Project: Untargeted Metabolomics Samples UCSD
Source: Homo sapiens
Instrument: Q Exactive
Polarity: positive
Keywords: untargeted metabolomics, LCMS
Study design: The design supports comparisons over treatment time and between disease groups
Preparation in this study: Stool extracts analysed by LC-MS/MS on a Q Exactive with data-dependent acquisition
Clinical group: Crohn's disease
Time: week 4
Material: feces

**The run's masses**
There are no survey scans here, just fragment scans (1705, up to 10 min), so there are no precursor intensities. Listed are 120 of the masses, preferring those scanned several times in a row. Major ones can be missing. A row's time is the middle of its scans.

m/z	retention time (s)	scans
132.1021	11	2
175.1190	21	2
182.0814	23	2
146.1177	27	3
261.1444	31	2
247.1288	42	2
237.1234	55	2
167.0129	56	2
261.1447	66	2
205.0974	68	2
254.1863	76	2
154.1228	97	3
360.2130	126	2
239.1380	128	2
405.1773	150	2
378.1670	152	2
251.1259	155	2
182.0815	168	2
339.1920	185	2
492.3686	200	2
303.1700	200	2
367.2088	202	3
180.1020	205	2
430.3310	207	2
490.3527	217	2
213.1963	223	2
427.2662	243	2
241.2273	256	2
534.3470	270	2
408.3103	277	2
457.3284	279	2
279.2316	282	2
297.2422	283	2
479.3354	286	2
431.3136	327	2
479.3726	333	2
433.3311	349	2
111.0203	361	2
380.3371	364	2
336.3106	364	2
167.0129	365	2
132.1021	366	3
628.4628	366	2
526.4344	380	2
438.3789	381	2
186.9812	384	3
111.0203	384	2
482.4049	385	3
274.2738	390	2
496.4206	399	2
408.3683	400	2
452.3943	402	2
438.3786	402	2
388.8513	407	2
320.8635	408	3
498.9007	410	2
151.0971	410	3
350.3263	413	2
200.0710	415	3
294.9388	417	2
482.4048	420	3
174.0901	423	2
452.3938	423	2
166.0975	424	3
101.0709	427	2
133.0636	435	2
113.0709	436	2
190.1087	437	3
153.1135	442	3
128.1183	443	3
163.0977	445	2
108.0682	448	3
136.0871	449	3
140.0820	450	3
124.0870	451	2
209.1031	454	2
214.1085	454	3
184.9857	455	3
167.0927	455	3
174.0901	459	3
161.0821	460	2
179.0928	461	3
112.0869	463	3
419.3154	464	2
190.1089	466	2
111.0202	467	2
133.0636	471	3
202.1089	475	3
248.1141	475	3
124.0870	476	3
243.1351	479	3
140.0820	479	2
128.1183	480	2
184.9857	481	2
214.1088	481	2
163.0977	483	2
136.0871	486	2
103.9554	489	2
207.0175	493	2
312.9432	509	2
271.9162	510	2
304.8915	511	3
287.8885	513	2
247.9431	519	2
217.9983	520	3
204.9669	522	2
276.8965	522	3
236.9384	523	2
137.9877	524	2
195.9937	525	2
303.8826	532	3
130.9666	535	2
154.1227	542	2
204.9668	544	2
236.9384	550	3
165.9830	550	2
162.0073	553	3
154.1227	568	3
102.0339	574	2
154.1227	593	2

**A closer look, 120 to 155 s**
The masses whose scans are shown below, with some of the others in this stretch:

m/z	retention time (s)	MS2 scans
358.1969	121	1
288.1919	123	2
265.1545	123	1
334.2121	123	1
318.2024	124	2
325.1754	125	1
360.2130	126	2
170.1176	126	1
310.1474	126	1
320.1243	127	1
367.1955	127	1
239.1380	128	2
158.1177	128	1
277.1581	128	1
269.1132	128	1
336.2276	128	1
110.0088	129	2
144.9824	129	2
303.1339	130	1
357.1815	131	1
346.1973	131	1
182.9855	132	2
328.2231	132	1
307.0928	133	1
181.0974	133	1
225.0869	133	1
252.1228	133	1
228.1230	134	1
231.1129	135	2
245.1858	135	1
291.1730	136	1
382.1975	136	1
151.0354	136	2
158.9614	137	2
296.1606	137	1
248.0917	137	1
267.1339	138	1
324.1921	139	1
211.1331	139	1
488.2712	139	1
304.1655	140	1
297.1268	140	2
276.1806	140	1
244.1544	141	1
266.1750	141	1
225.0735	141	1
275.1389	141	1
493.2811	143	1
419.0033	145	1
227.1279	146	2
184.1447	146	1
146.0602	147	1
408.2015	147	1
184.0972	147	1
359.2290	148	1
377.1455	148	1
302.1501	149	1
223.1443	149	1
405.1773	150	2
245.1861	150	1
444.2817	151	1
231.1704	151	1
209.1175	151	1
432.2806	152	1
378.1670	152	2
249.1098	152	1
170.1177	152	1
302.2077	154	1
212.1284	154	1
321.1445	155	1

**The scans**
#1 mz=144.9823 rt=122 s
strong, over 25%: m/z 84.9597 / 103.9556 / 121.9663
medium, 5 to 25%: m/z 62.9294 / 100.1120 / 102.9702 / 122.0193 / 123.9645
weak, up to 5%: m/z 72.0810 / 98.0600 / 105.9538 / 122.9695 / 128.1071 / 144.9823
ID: Reads as inorganic or metal-containing ion.

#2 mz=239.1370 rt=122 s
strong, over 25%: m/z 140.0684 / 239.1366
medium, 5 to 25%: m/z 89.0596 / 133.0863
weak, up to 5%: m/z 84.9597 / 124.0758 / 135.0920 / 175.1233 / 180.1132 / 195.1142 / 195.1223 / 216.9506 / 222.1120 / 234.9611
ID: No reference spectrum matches. No confident formula. Fragments with one fitting formula: 133.0863 C6H13O3+, 89.0596 C4H9O2+. Often a marker: 133.0863 (polyethylene glycol unit), 89.0596 (polyethylene glycol unit); isomers are possible.

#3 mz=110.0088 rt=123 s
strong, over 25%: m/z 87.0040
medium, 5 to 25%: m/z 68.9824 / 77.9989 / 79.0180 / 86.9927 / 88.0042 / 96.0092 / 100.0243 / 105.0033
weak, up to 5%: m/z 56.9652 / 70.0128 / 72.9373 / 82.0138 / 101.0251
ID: Reads as magnesium adduct ion (MgC3H4NO2+).

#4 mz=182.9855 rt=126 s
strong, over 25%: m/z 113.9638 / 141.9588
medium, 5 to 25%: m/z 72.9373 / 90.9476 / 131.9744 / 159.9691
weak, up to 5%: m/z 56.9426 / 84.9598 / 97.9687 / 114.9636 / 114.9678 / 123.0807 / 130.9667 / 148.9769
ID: Reads as inorganic or metal-containing ion.

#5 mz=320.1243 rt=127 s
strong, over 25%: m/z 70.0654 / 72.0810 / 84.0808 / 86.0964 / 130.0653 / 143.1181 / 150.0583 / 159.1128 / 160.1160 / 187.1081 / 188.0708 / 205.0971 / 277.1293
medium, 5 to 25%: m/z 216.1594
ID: Ion formula probably C15H18N3O5+.
Peak assignments: 70.0654 = C4H8N+; 72.0810 = C4H10N+; 84.0808 = C5H10N+; 86.0964 = C5H12N+; 130.0653 = C9H8N+; 188.0708 = C11H10NO2+; 205.0971 = C11H13N2O2+
Ranked candidates for C15H17N3O5 [M+H]+: aspartyltryptophan, NC(CC(=O)O)C(=O)NC(Cc1c[nH]c2ccccc12)C(=O)O: 41%; something else: 59%

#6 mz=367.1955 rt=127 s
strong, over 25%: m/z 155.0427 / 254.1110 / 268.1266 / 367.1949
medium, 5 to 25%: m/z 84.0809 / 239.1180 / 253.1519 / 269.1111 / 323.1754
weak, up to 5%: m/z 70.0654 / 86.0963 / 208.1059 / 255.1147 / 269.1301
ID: Ion C15H28N4NaO5+, likely [M+Na]+ of C15H28N4O5; structure open.
Peak assignments: 70.0654 = C4H8N+; 84.0809 = C5H10N+; 86.0963 = C5H12N+; 155.0427 = C4H8N2NaO3+; 208.1059 = C8H15N3NaO2+; 253.1519 = C11H22N2NaO3+; 254.1110 = C9H17N3NaO4+; 268.1266 = C10H19N3NaO4+; 269.1111 = C10H18N2NaO5+; 367.1949 = C15H28N4NaO5+ (precursor)

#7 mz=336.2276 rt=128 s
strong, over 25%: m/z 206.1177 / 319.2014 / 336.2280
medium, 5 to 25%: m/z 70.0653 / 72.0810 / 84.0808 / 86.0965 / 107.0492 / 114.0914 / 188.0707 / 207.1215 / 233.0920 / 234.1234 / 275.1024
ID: Ion C18H30N3O3+, likely [M+H]+ of C18H29N3O3; structure open.
Peak assignments: 70.0653 = C4H8N+; 72.0810 = C4H10N+; 84.0808 = C5H10N+; 86.0965 = C5H12N+; 107.0492 = C7H7O+; 114.0914 = C6H12NO+; 206.1177 = C12H16NO2+; 234.1234 = C12H16N3O2+; 319.2014 = C18H27N2O3+; 336.2280 = C18H30N3O3+ (precursor)
Ranked candidates for C18H29N3O3 [M+H]+: CC(=O)NCCCCNCCCNC(=O)CCc1ccc(O)cc1 (in silico): 15%; CC(=O)NCCCNCCCCNC(=O)CCc1ccc(O)cc1 (in silico): 3%; something else: 82%

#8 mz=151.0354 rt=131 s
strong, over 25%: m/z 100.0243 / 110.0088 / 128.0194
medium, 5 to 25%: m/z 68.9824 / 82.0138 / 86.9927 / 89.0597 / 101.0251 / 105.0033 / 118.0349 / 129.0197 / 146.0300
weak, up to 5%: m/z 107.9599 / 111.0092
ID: Reads as magnesium adduct ion (MgC5H7N2O2+).

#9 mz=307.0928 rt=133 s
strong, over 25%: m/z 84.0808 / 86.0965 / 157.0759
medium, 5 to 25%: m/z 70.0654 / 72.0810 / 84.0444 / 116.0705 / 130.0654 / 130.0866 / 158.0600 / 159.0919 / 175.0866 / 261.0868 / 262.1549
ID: Ion formula probably C14H15N2O6+.
Peak assignments: 70.0654 = C4H8N+; 72.0810 = C4H10N+; 84.0444 = C4H6NO+; 84.0808 = C5H10N+; 116.0705 = C5H10NO2+; 130.0654 = C9H8N+; 157.0759 = C10H9N2+; 158.0600 = C10H8NO+; 159.0919 = C10H11N2+; 175.0866 = C10H11N2O+; 261.0868 = C13H13N2O4+
Ranked candidates for C14H14N2O6 [M+H]+: O=C(O)C(Cc1c[nH]c2ccccc12)NC(=O)C(O)C(=O)O (in silico): 12%; something else: 88%

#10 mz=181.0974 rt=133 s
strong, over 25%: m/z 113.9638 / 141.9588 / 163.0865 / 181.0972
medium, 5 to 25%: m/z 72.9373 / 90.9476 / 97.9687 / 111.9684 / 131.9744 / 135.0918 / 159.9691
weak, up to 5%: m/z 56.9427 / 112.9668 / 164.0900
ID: Ion formula probably C9H13N2O2+. This spectrum alone may not be enough to confirm it. Some main peaks are unassigned, so the spectrum may be mixed.

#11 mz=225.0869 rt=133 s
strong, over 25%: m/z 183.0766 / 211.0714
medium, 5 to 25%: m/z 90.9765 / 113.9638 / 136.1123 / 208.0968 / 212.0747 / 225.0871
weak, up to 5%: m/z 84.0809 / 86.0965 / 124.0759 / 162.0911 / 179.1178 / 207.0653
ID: Ion C10H13N2O4+, likely [M+H]+ of C10H12N2O4; structure open.
Peak assignments: 84.0809 = C5H10N+; 124.0759 = C7H10NO+; 183.0766 = C8H11N2O3+; 211.0714 = C9H11N2O4+; 225.0871 = C10H13N2O4+ (precursor)

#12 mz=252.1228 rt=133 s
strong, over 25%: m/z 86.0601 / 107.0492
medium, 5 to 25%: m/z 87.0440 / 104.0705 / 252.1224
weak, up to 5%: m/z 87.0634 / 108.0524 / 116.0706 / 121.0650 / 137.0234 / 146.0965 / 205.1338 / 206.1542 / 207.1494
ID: Ion C13H18NO4+, likely [M+H]+ of C13H17NO4; structure open.
Peak assignments: 86.0601 = C4H8NO+; 87.0440 = C4H7O2+; 104.0705 = C4H10NO2+; 107.0492 = C7H7O+; 116.0706 = C5H10NO2+; 252.1224 = C13H18NO4+ (precursor)
Ranked candidates for C13H17NO4 [M+H]+: O=C(O)CCCNC(=O)CCc1ccc(O)cc1 (in silico): 21%; something else: 79%

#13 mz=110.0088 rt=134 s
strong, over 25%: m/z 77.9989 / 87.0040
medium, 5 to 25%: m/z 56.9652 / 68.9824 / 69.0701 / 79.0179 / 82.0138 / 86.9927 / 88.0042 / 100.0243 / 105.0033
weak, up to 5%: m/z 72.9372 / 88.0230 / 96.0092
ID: Reads as magnesium adduct ion (MgC3H4NO2+).

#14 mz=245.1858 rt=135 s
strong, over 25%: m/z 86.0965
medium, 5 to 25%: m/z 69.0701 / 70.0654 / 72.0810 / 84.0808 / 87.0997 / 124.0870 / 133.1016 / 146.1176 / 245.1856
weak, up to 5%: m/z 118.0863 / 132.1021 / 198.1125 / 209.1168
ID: Tentative: H-Leu-Ile-OH (C12H24N2O3, [M+H]+), OC(=O)C(NC(=O)C(N)CC(C)C)C(C)CC, or a close isomer.
Peak assignments: 69.0701 = C5H9+; 70.0654 = C4H8N+; 72.0810 = C4H10N+; 84.0808 = C5H10N+; 86.0965 = C5H12N+; 132.1021 = C6H14NO2+; 133.1016 = C10H13+; 146.1176 = C7H16NO2+; 245.1856 = C12H25N2O3+ (precursor)

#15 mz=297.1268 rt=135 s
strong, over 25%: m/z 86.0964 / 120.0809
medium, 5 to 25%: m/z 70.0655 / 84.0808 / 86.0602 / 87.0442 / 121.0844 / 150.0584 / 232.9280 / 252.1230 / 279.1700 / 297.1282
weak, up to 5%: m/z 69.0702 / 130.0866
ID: H-Phe-Met-OH, CSCCC(NC(=O)C(N)Cc1ccccc1)C(=O)O or a close isomer (C14H20N2O3S, [M+H]+). Likely class: Carboxylic acids and derivatives.
Peak assignments: 69.0702 = C5H9+; 70.0655 = C4H8N+; 84.0808 = C5H10N+; 86.0602 = C4H8NO+; 86.0964 = C5H12N+; 87.0442 = C4H7O2+; 120.0809 = C8H10N+; 130.0866 = C6H12NO2+; 150.0584 = C5H12NO2S+; 297.1282 = C14H21N2O3S+ (precursor)

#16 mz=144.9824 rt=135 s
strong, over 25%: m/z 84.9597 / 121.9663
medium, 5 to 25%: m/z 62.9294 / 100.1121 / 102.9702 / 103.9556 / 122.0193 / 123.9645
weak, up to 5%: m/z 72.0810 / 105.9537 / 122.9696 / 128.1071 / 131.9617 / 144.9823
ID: Reads as inorganic or metal-containing ion.

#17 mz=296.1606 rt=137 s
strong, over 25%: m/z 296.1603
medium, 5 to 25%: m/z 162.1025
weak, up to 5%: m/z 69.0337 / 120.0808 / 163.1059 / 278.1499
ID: Ion C14H22N3O4+, likely [M+H]+ of C14H21N3O4; structure open.
Peak assignments: 120.0808 = C8H10N+; 162.1025 = C9H12N3+; 278.1499 = C14H20N3O3+; 296.1603 = C14H22N3O4+ (precursor)
Ranked candidates for C14H21N3O4 [M+H]+: Cc1cc2nc(N)n(CC(O)C(O)C(O)CO)c2cc1C (in silico): 19%; something else: 81%

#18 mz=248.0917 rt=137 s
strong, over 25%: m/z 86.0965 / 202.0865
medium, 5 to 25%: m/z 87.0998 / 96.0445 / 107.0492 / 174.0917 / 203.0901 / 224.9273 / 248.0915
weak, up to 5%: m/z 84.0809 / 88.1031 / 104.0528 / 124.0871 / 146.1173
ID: Ion formula probably C13H14NO4+.
Peak assignments: 96.0445 = C5H6NO+; 107.0492 = C7H7O+; 174.0917 = C11H12NO+; 202.0865 = C12H12NO2+; 248.0915 = C13H14NO4+ (precursor)

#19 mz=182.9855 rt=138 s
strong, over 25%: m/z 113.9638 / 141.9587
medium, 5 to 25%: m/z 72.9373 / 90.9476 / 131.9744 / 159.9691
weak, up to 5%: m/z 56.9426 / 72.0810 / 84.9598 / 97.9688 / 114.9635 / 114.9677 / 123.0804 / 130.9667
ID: Reads as inorganic or metal-containing ion.

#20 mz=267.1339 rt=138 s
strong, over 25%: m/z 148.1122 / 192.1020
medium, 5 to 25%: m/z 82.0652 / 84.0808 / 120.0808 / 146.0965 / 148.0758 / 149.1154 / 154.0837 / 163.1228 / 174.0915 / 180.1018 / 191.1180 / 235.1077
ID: Ion formula probably C13H19N2O4+.
Peak assignments: 82.0652 = C5H8N+; 84.0808 = C5H10N+; 120.0808 = C8H10N+; 146.0965 = C10H12N+; 148.0758 = C9H10NO+; 148.1122 = C10H14N+; 163.1228 = C10H15N2+; 174.0915 = C11H12NO+; 180.1018 = C10H14NO2+; 191.1180 = C11H15N2O+; 192.1020 = C11H14NO2+; 235.1077 = C12H15N2O3+

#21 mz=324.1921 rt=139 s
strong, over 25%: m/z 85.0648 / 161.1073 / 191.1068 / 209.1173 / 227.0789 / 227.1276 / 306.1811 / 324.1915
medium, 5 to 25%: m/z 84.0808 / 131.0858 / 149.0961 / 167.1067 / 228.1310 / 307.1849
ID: Ion formula probably C16H26N3O4+.
Peak assignments: 84.0808 = C5H10N+; 85.0648 = C5H9O+; 131.0858 = C10H11+; 149.0961 = C10H13O+; 161.1073 = C10H13N2+; 167.1067 = C10H15O2+; 191.1068 = C12H15O2+; 209.1173 = C12H17O3+; 227.1276 = C12H19O4+; 306.1811 = C16H24N3O3+; 324.1915 = C16H26N3O4+ (precursor)

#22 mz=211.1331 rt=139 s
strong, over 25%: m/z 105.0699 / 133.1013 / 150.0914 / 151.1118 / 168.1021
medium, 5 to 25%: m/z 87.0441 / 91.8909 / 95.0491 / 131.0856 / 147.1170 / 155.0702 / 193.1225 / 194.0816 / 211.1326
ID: Ion C12H19O3+, likely [M+H]+ of C12H18O3; structure open.
Peak assignments: 87.0441 = C4H7O2+; 95.0491 = C6H7O+; 105.0699 = C8H9+; 131.0856 = C10H11+; 133.1013 = C10H13+; 147.1170 = C11H15+; 151.1118 = C10H15O+; 155.0702 = C8H11O3+; 193.1225 = C12H17O2+; 211.1326 = C12H19O3+ (precursor)
Ranked candidates for C12H18O3 [M+H]+: Jasmonic acid, CCC=CCC1C(=O)CCC1CC(=O)O: 39%; something else: 61%

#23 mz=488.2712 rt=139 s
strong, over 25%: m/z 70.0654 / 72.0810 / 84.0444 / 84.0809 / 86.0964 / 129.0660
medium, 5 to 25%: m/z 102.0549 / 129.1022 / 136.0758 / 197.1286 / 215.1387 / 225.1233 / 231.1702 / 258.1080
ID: Ion C21H38N5O8+, likely [M+H]+ of C21H37N5O8; structure open.
Peak assignments: 70.0654 = C4H8N+; 72.0810 = C4H10N+; 84.0444 = C4H6NO+; 84.0809 = C5H10N+; 86.0964 = C5H12N+; 102.0549 = C4H8NO2+; 129.0660 = C5H9N2O2+; 129.1022 = C6H13N2O+; 136.0758 = C8H10NO+; 197.1286 = C10H17N2O2+; 215.1387 = C10H19N2O3+; 225.1233 = C11H17N2O3+; 231.1702 = C11H23N2O3+; 258.1080 = C10H16N3O5+

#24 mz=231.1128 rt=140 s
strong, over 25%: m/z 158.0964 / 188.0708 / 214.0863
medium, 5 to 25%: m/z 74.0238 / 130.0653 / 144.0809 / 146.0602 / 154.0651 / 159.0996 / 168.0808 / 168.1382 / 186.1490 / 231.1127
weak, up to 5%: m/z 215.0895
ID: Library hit: Tetrahydroharman-3-carboxylic acid; C13H14N2O2; [M+H]+; CC1NC(C(=O)O)Cc2c1[nH]c1ccccc21. Regioisomers cannot be ruled out by MS2.
Peak assignments: 74.0238 = C2H4NO2+; 130.0653 = C9H8N+ indolylmethyl (quinolinium); 144.0809 = C10H10N+; 146.0602 = C9H8NO+; 154.0651 = C11H8N+; 158.0964 = C11H12N+; 168.0808 = C12H10N+; 188.0708 = C11H10NO2+; 214.0863 = C13H12NO2+; 231.1127 = C13H15N2O2+ (precursor)

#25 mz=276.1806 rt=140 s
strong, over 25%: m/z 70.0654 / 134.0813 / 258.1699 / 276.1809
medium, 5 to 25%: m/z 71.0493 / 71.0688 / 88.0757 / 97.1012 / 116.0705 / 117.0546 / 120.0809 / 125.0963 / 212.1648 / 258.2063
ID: Ion C13H26NO5+, likely [M+H]+ of C13H25NO5; structure open.
Peak assignments: 70.0654 = C4H8N+; 71.0493 = C4H7O+; 88.0757 = C4H10NO+; 97.1012 = C7H13+; 116.0705 = C5H10NO2+; 117.0546 = C5H9O3+; 120.0809 = C8H10N+; 125.0963 = C8H13O+; 134.0813 = C5H12NO3+; 212.1648 = C12H22NO2+; 258.1699 = C13H24NO4+; 276.1809 = C13H26NO5+ (precursor)

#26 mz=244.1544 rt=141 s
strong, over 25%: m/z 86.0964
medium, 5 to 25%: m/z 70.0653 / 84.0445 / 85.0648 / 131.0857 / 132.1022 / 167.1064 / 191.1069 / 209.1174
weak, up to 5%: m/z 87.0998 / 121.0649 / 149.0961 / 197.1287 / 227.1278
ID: The ion is C12H22NO4+.
Peak assignments: 70.0653 = C4H8N+; 84.0445 = C4H6NO+; 85.0648 = C5H9O+; 86.0964 = C5H12N+; 131.0857 = C10H11+; 132.1022 = C6H14NO2+; 149.0961 = C10H13O+; 167.1064 = C10H15O2+; 191.1069 = C12H15O2+; 209.1174 = C12H17O3+

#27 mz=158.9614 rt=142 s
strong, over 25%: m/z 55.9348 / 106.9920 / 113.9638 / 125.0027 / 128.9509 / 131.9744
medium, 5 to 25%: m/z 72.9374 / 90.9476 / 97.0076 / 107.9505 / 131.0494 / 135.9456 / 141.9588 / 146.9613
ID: Reads as salt cluster ion.

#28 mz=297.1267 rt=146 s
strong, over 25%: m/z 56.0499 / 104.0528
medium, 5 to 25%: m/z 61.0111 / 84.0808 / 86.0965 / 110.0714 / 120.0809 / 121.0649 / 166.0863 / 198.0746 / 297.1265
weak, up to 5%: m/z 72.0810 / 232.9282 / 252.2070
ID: C14H20N2O3S, [M+H]+: H-Met-Phe-OH or an isomer (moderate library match). CSCCC(N)C(=O)NC(Cc1ccccc1)C(=O)O.
Peak assignments: 56.0499 = C3H6N+; 61.0111 = C2H5S+; 72.0810 = C4H10N+; 84.0808 = C5H10N+; 86.0965 = C5H12N+; 104.0528 = C4H10NS+; 120.0809 = C8H10N+; 166.0863 = C9H12NO2+; 297.1265 = C14H21N2O3S+ (precursor)

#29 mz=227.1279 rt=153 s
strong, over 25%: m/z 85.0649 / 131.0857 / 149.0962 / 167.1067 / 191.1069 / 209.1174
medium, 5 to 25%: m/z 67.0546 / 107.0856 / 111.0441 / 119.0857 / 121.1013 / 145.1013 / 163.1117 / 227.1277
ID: C12H18O4, [M+H]+: 12-hydroxyjasmonic acid or an isomer (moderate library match). O=C(O)CC1CCC(=O)C1CC=CCCO.
Peak assignments: 67.0546 = C5H7+; 85.0649 = C5H9O+; 111.0441 = C6H7O2+; 119.0857 = C9H11+; 131.0857 = C10H11+; 145.1013 = C11H13+; 149.0962 = C10H13O+; 163.1117 = C11H15O+; 167.1067 = C10H15O2+; 191.1069 = C12H15O2+; 209.1174 = C12H17O3+; 227.1277 = C12H19O4+ (precursor)

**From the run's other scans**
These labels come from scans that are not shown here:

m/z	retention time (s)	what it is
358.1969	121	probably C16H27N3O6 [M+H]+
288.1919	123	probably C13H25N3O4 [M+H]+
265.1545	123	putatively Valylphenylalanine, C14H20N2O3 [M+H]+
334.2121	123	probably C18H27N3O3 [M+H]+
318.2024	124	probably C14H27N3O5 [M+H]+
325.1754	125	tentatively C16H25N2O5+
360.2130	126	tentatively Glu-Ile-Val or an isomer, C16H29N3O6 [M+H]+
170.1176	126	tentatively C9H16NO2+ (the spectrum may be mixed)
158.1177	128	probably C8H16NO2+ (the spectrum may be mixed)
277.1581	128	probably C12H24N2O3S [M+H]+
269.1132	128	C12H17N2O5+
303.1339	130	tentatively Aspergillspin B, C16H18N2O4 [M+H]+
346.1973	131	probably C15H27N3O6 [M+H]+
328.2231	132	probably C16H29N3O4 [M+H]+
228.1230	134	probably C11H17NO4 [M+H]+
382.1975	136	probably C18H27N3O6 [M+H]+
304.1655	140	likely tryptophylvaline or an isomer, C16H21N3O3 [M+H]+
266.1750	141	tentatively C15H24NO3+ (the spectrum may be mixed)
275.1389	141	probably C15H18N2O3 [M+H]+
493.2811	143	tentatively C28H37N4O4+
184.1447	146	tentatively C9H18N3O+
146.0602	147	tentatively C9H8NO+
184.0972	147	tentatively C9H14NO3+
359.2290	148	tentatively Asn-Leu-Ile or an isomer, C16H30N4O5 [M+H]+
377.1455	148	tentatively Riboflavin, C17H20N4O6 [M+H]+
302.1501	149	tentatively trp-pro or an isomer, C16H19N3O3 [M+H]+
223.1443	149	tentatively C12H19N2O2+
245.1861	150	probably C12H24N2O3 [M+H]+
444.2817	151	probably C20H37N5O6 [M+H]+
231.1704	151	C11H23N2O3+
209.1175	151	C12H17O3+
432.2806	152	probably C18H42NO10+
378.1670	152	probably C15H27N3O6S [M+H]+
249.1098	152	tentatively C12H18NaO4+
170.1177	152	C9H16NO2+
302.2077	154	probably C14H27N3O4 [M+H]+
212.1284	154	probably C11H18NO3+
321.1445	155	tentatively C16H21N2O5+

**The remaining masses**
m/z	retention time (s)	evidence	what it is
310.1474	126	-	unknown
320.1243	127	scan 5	tentatively C15H18N3O5+
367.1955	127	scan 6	probably C15H28N4O5 [M+Na]+
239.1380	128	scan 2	unknown
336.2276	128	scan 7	probably C18H29N3O3 [M+H]+
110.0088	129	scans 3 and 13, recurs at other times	probably a magnesium adduct ion (perhaps background, or a peak's tail)
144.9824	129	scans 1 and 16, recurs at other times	probably an inorganic or metal-containing ion (perhaps background, or a peak's tail)
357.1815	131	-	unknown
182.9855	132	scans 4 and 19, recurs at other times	probably an inorganic or metal-containing ion (perhaps background, or a peak's tail)
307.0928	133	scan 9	tentatively C14H15N2O6+
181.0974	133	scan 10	tentatively C9H13N2O2+ (the spectrum may be mixed)
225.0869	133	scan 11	probably C10H12N2O4 [M+H]+
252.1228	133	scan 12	probably C13H17NO4 [M+H]+
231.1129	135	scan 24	putatively Tetrahydroharman-3-carboxylic acid, C13H14N2O2 [M+H]+
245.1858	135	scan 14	tentatively H-Leu-Ile-OH or an isomer, C12H24N2O3 [M+H]+
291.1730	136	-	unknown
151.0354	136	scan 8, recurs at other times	probably a magnesium adduct ion (perhaps background, or a peak's tail)
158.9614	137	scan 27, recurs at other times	probably a salt cluster ion (perhaps background, or a peak's tail)
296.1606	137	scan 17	probably C14H21N3O4 [M+H]+
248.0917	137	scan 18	tentatively C13H14NO4+
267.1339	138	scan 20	tentatively C13H19N2O4+
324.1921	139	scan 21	tentatively C16H26N3O4+
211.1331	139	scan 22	probably C12H18O3 [M+H]+
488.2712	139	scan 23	probably C21H37N5O8 [M+H]+
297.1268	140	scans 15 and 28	H-Phe-Met-OH or an isomer, C14H20N2O3S [M+H]+
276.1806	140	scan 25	probably C13H25NO5 [M+H]+
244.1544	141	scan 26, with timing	probably [M+NH4]+ of the molecule that gives 227.1279 (tentatively 12-hydroxyjasmonic acid or an isomer)
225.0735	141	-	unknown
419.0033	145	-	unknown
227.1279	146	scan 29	tentatively 12-hydroxyjasmonic acid or an isomer, C12H18O4 [M+H]+
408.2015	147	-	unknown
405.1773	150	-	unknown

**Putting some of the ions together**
- At 146 s, 2 masses probably come from one molecule, tentatively 12-hydroxyjasmonic acid or an isomer (C12H18O4): 227.1279 [M+H]+ and 244.1544 [M+NH4]+.